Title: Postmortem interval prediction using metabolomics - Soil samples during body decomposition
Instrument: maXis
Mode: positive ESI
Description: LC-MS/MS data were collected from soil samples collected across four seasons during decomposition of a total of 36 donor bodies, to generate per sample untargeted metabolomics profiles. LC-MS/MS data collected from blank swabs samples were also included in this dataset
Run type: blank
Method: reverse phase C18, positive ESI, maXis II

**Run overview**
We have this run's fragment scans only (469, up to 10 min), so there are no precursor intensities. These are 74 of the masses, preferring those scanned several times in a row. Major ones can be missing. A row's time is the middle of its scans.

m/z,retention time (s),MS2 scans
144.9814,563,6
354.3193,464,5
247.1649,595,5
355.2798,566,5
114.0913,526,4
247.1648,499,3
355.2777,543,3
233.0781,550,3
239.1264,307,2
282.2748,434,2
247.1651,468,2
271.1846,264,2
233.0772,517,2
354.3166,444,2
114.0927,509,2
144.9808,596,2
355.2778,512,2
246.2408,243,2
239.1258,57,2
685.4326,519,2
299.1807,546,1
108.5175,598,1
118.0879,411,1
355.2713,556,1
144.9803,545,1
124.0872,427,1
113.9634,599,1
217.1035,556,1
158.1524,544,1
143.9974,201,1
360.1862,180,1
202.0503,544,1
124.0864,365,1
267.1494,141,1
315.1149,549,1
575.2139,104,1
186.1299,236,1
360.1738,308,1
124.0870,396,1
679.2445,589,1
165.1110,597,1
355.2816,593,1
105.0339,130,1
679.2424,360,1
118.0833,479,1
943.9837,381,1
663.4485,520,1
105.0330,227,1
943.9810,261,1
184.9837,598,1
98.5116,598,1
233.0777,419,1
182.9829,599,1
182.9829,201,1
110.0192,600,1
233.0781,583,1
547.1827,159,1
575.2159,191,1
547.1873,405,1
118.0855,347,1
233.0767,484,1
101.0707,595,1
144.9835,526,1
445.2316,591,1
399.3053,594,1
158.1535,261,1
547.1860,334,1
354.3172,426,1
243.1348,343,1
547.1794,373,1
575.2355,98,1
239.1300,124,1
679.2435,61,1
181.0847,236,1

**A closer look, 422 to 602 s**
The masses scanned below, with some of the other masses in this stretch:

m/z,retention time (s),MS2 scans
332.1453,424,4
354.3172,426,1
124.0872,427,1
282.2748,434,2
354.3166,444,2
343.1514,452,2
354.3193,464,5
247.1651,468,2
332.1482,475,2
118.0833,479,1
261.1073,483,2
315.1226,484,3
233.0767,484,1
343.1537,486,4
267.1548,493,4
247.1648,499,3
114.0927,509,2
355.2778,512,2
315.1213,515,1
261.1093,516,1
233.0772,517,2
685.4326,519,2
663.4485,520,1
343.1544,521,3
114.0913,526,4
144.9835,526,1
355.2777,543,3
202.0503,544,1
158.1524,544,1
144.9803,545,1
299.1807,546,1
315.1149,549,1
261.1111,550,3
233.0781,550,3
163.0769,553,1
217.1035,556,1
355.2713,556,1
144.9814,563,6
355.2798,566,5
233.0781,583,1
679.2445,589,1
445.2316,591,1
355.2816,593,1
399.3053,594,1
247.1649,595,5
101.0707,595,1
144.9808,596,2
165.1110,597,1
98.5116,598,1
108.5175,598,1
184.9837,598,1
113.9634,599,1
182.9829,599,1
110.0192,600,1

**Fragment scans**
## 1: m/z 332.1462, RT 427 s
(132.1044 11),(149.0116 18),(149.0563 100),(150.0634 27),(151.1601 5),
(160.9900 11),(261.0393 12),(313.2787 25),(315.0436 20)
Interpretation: Best ion formula, uncertain: C18H22NO5+. A better scan would help confirm this. Some main peaks are unassigned, so the spectrum may be mixed.

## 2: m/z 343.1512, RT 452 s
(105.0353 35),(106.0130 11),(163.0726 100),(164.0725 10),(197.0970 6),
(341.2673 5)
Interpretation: The ion is C20H23O5+. A better scan would help confirm this. Some main peaks are unassigned, so the spectrum may be mixed.

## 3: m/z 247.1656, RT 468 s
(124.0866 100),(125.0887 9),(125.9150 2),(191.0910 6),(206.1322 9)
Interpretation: Best ion formula, uncertain: C12H19N6+. A better scan would help confirm this. Estimated probability 0.86.
Assigned peaks:
- m/z 124.0866 C6H10N3+ (loss of C6H9N3)

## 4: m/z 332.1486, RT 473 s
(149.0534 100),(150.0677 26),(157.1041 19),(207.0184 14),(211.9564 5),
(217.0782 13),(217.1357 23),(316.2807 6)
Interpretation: The ion is C18H22NO5+. A better scan would help confirm this. Some main peaks are unassigned, so the spectrum may be mixed.

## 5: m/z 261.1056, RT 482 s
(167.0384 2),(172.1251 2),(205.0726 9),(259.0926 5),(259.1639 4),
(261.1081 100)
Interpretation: Best ion formula, uncertain: C13H18NaO4+. Another ion of the same compound would help confirm this.

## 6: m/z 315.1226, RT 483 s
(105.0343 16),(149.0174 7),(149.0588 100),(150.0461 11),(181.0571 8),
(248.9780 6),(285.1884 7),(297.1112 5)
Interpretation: [M+H]+ of C18H18O5, probably Diethylene glycol dibenzoate, O=C(OCCOCCOC(=O)c1ccccc1)c1ccccc1. Estimated probability 0.77.
Candidates for C18H18O5 [M+H]+, with the chance of each:
- Diethylene glycol dibenzoate, O=C(OCCOCCOC(=O)c1ccccc1)c1ccccc1 77%
- something else 23%
Assigned peaks:
- m/z 297.1112 C18H17O4+ (loss of H2O)
- m/z 149.0588 C9H9O2+ (*CCOC(=O)c1ccccc1)
- m/z 105.0343 C7H5O+ benzoyl

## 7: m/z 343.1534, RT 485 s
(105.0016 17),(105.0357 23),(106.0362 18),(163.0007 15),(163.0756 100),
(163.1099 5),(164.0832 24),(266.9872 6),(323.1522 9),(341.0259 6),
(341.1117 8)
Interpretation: [M+H]+ of C20H22O5; probably Di(propylene glycol) dibenzoate, CC(COCC(C)OC(=O)c1ccccc1)OC(=O)c1ccccc1 or a near isomer. A better scan would help confirm this. Estimated probability 0.79.
Candidates for C20H22O5 [M+H]+, with the chance of each:
- Di(propylene glycol) dibenzoate, CC(COCC(C)OC(=O)c1ccccc1)OC(=O)c1ccccc1 39%
- 2-(2-benzoyloxypropoxy)propyl benzoate, CC(COC(=O)c1ccccc1)OCC(C)OC(=O)c1ccccc1 9%
- 3-(3-benzoyloxypropoxy)propyl benzoate, O=C(OCCCOCCCOC(=O)c1ccccc1)c1ccccc1 8%
- 2-(1-benzoyloxypropan-2-yloxy)propyl benzoate, CC(COC(=O)c1ccccc1)OC(C)COC(=O)c1ccccc1 7%
- something else 37%
Assigned peaks:
- m/z 163.1099 C11H15O+ (loss of C9H8O4)
- m/z 163.0756 C10H11O2+ (loss of C10H12O3)

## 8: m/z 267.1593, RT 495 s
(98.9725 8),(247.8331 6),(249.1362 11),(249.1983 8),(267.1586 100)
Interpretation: Best ion formula, uncertain: C15H23O4+. A better scan would help confirm this.

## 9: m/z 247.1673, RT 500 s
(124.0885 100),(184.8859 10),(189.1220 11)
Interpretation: Best ion formula, uncertain: C12H19N6+. A better scan would help confirm this. Estimated probability 0.89.
Assigned peaks:
- m/z 124.0885 C6H10N3+ (loss of C6H9N3)

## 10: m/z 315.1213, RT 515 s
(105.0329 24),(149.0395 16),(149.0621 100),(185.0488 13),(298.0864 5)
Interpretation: [M+H]+ of C18H18O5, probably Diethylene glycol dibenzoate, O=C(OCCOCCOC(=O)c1ccccc1)c1ccccc1. Some main peaks are unassigned, so the spectrum may be mixed.

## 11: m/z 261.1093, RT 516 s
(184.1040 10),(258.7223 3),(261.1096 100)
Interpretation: Best ion formula, uncertain: C15H17O4+. A better scan would help confirm this.

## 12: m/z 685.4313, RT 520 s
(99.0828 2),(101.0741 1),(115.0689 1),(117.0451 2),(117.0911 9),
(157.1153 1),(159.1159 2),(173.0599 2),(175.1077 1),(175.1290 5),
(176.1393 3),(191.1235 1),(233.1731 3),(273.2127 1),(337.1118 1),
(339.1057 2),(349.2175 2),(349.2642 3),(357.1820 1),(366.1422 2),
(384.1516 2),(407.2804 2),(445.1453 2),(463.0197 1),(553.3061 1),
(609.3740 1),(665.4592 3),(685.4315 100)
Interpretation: Best ion formula, uncertain: C42H63NaO4P+. Another ion of the same compound would help confirm this.

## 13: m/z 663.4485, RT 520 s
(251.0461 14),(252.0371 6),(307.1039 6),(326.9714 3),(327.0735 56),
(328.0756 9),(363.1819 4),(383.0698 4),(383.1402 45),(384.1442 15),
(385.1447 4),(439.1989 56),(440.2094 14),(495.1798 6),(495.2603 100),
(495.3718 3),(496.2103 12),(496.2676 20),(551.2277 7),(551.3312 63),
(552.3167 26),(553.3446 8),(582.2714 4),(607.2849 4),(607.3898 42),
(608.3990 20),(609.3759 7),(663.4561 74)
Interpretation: [M+H]+ of C42H63O4P, probably Tris(2,4-di-tert-butylphenyl)phosphate, CC(C)(C)c1ccc(OP(=O)(Oc2ccc(C(C)(C)C)cc2C(C)(C)C)Oc2ccc(C(C)(C)C)cc2C(C)(C)C)c(C(C)(C)C)c1. Estimated probability 0.81.
Candidates for C42H63O4P [M+H]+, with the chance of each:
- Tris(2,4-di-tert-butylphenyl)phosphate, CC(C)(C)c1ccc(OP(=O)(Oc2ccc(C(C)(C)C)cc2C(C)(C)C)Oc2ccc(C(C)(C)C)cc2C(C)(C)C)c(C(C)(C)C)c1 81%
- something else 19%
Assigned peaks:
- m/z 663.4561 C42H64O4P+ (precursor)
- m/z 607.3898 C38H56O4P+ (loss of C4H8)
- m/z 553.3446 C34H50O4P+ (loss of C8H14)
- m/z 551.3312 C34H48O4P+ (loss of C8H16)
- m/z 495.2603 C30H40O4P+ (loss of C12H24)
- m/z 439.1989 C26H32O4P+
- m/z 383.1402 C22H24O4P+

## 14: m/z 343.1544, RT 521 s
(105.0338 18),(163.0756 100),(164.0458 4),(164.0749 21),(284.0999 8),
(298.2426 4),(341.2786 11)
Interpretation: [M+H]+ of C20H22O5; best candidate, uncertain: Di(propylene glycol) dibenzoate, CC(COCC(C)OC(=O)c1ccccc1)OC(=O)c1ccccc1. A better scan would help confirm this. Estimated probability 0.51.
Candidates for C20H22O5 [M+H]+, with the chance of each:
- Di(propylene glycol) dibenzoate, CC(COCC(C)OC(=O)c1ccccc1)OC(=O)c1ccccc1 51%
- 2-(2-benzoyloxypropoxy)propyl benzoate, CC(COC(=O)c1ccccc1)OCC(C)OC(=O)c1ccccc1 19%
- 3-(3-benzoyloxypropoxy)propyl benzoate, O=C(OCCCOCCCOC(=O)c1ccccc1)c1ccccc1 8%
- something else 22%
Assigned peaks:
- m/z 163.0756 C10H11O2+ (loss of C10H12O3)
- m/z 105.0338 C7H5O+

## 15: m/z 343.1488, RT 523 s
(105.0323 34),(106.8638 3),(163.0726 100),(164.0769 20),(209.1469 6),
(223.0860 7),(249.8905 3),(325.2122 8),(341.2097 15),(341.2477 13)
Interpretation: Best ion formula, uncertain: C20H23O5+. A better scan would help confirm this. Some main peaks are unassigned, so the spectrum may be mixed.

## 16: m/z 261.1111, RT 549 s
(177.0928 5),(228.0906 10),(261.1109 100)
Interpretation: Best ion formula, uncertain: C15H17O4+. A better scan would help confirm this.

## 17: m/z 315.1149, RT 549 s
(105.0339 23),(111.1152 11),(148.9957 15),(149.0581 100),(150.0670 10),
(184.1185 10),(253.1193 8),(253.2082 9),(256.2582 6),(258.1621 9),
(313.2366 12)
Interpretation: Formula candidates: C11H20N2NaO7+ 0.11. Low-mass fragments fit 111.1152 C8H15+.

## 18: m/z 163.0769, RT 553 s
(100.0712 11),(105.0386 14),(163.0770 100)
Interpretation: The ion is C10H11O2+. A better scan would help confirm this.

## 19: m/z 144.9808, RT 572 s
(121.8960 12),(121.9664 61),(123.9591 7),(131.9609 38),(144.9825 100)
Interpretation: Best ion formula, uncertain: C5H2N2NaS+. A better scan would help confirm this. Some main peaks are unassigned, so the spectrum may be mixed.

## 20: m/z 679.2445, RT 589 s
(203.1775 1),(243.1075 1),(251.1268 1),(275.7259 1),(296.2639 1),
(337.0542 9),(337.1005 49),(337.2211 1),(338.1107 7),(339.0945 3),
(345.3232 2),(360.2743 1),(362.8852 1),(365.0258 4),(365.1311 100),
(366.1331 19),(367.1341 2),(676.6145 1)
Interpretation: Unknown.

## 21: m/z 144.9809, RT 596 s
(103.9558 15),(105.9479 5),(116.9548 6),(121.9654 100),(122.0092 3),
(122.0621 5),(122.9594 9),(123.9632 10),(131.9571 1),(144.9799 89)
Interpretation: Likely inorganic or metal-containing ion. Estimated probability 0.80.

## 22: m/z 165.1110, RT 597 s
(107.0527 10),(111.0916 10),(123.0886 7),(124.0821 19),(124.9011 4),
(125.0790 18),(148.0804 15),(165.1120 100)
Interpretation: Best ion formula, uncertain: C8H13N4+. A better scan would help confirm this.

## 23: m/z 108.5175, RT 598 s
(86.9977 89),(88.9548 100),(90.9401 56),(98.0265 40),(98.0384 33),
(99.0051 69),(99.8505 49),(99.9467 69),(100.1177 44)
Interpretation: Likely inorganic or metal-containing ion. A better scan would help confirm this. Estimated probability 0.65.

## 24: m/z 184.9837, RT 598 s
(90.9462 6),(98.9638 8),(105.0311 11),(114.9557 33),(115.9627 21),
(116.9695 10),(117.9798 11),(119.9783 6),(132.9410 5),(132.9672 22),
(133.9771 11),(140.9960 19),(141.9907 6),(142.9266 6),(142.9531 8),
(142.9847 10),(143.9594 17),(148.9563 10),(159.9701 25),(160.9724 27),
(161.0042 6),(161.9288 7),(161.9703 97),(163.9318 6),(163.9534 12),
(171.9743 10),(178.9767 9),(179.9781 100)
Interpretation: Likely inorganic or metal-containing ion. A better scan would help confirm this. Estimated probability 0.76.

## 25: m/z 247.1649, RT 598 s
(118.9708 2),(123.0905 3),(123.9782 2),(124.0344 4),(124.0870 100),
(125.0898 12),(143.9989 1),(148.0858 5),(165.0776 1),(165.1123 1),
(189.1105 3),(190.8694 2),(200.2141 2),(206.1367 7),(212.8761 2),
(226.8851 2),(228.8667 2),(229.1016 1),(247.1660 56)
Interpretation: Best ion formula, uncertain: C12H19N6+. A better scan would help confirm this. Estimated probability 0.86.
Assigned peaks:
- m/z 247.1660 C12H19N6+ (precursor)
- m/z 148.0858 C8H10N3+ (loss of C4H9N3)
- m/z 124.0870 C6H10N3+ (loss of C6H9N3)

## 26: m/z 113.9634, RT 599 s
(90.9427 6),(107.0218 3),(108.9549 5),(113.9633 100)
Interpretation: Likely inorganic or metal-containing ion. A better scan would help confirm this. Estimated probability 0.78.

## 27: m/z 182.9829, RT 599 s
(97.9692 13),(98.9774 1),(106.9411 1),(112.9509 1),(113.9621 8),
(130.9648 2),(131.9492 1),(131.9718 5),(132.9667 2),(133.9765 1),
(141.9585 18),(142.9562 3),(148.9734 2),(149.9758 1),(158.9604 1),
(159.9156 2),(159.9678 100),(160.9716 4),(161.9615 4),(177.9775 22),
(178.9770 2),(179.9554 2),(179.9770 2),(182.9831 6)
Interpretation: Likely inorganic or metal-containing ion. Estimated probability 0.80.

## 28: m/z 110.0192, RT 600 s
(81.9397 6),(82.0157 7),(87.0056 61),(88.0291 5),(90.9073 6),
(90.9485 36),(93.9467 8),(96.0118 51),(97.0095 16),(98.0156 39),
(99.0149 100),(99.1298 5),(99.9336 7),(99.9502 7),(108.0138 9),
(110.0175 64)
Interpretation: Likely inorganic or metal-containing ion. Estimated probability 0.81.

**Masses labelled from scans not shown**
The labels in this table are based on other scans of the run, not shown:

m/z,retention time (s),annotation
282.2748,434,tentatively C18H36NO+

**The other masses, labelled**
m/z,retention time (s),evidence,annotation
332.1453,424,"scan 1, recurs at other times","tentatively C18H22NO5+ (the spectrum may be mixed) (perhaps background, or a peak's tail)"
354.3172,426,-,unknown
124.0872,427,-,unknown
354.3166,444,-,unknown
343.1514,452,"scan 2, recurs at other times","probably C20H23O5+ (the spectrum may be mixed) (perhaps background, or a peak's tail)"
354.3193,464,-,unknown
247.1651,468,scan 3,tentatively C12H19N6+
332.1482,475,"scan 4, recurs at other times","probably C18H22NO5+ (the spectrum may be mixed) (perhaps background, or a peak's tail)"
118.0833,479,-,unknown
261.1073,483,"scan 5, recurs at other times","tentatively C13H18NaO4+ (perhaps background, or a peak's tail)"
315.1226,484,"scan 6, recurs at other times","likely Diethylene glycol dibenzoate, C18H18O5 [M+H]+, usually a lab contaminant (perhaps background, or a peak's tail)"
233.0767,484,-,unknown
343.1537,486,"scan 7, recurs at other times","likely Di(propylene glycol) dibenzoate or an isomer, C20H22O5 [M+H]+, usually a lab contaminant (perhaps background, or a peak's tail)"
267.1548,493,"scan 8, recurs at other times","tentatively C15H23O4+ (perhaps background, or a peak's tail)"
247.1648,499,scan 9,tentatively C12H19N6+
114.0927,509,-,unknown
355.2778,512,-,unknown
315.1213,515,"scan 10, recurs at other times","likely Diethylene glycol dibenzoate, C18H18O5 [M+H]+ (the spectrum may be mixed), usually a lab contaminant (perhaps background, or a peak's tail)"
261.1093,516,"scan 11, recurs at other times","tentatively C15H17O4+ (perhaps background, or a peak's tail)"
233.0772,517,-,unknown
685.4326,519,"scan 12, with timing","probably [M+Na]+ of the molecule that gives 663.4485 (likely Tris(2,4-di-tert-butylphenyl)phosphate), usually a lab contaminant"
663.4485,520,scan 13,"likely Tris(2,4-di-tert-butylphenyl)phosphate, C42H63O4P [M+H]+, usually a lab contaminant"
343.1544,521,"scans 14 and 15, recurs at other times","tentatively Di(propylene glycol) dibenzoate, C20H22O5 [M+H]+, usually a lab contaminant (perhaps background, or a peak's tail)"
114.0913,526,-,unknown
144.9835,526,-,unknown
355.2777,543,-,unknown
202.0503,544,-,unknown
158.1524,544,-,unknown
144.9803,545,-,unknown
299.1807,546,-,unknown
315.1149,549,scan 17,unknown
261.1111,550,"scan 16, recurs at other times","tentatively C15H17O4+ (perhaps background, or a peak's tail)"
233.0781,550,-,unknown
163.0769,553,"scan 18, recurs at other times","probably C10H11O2+ (perhaps background, or a peak's tail)"
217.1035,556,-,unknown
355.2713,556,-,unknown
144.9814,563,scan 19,tentatively C5H2N2NaS+ (the spectrum may be mixed)
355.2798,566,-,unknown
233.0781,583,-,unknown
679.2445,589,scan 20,unknown
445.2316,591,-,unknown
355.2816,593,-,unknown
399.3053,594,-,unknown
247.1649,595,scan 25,tentatively C12H19N6+
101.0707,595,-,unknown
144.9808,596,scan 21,probably an inorganic or metal-containing ion
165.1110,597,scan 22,tentatively C8H13N4+
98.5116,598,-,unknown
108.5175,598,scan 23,probably an inorganic or metal-containing ion
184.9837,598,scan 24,probably an inorganic or metal-containing ion
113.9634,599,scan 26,probably an inorganic or metal-containing ion
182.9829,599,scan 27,probably an inorganic or metal-containing ion
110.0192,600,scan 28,probably an inorganic or metal-containing ion

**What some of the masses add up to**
- At 520 s, 2 masses probably come from one molecule, likely Tris(2,4-di-tert-butylphenyl)phosphate (C42H63O4P), usually a lab contaminant: 663.4485 [M+H]+ and 685.4326 [M+Na]+.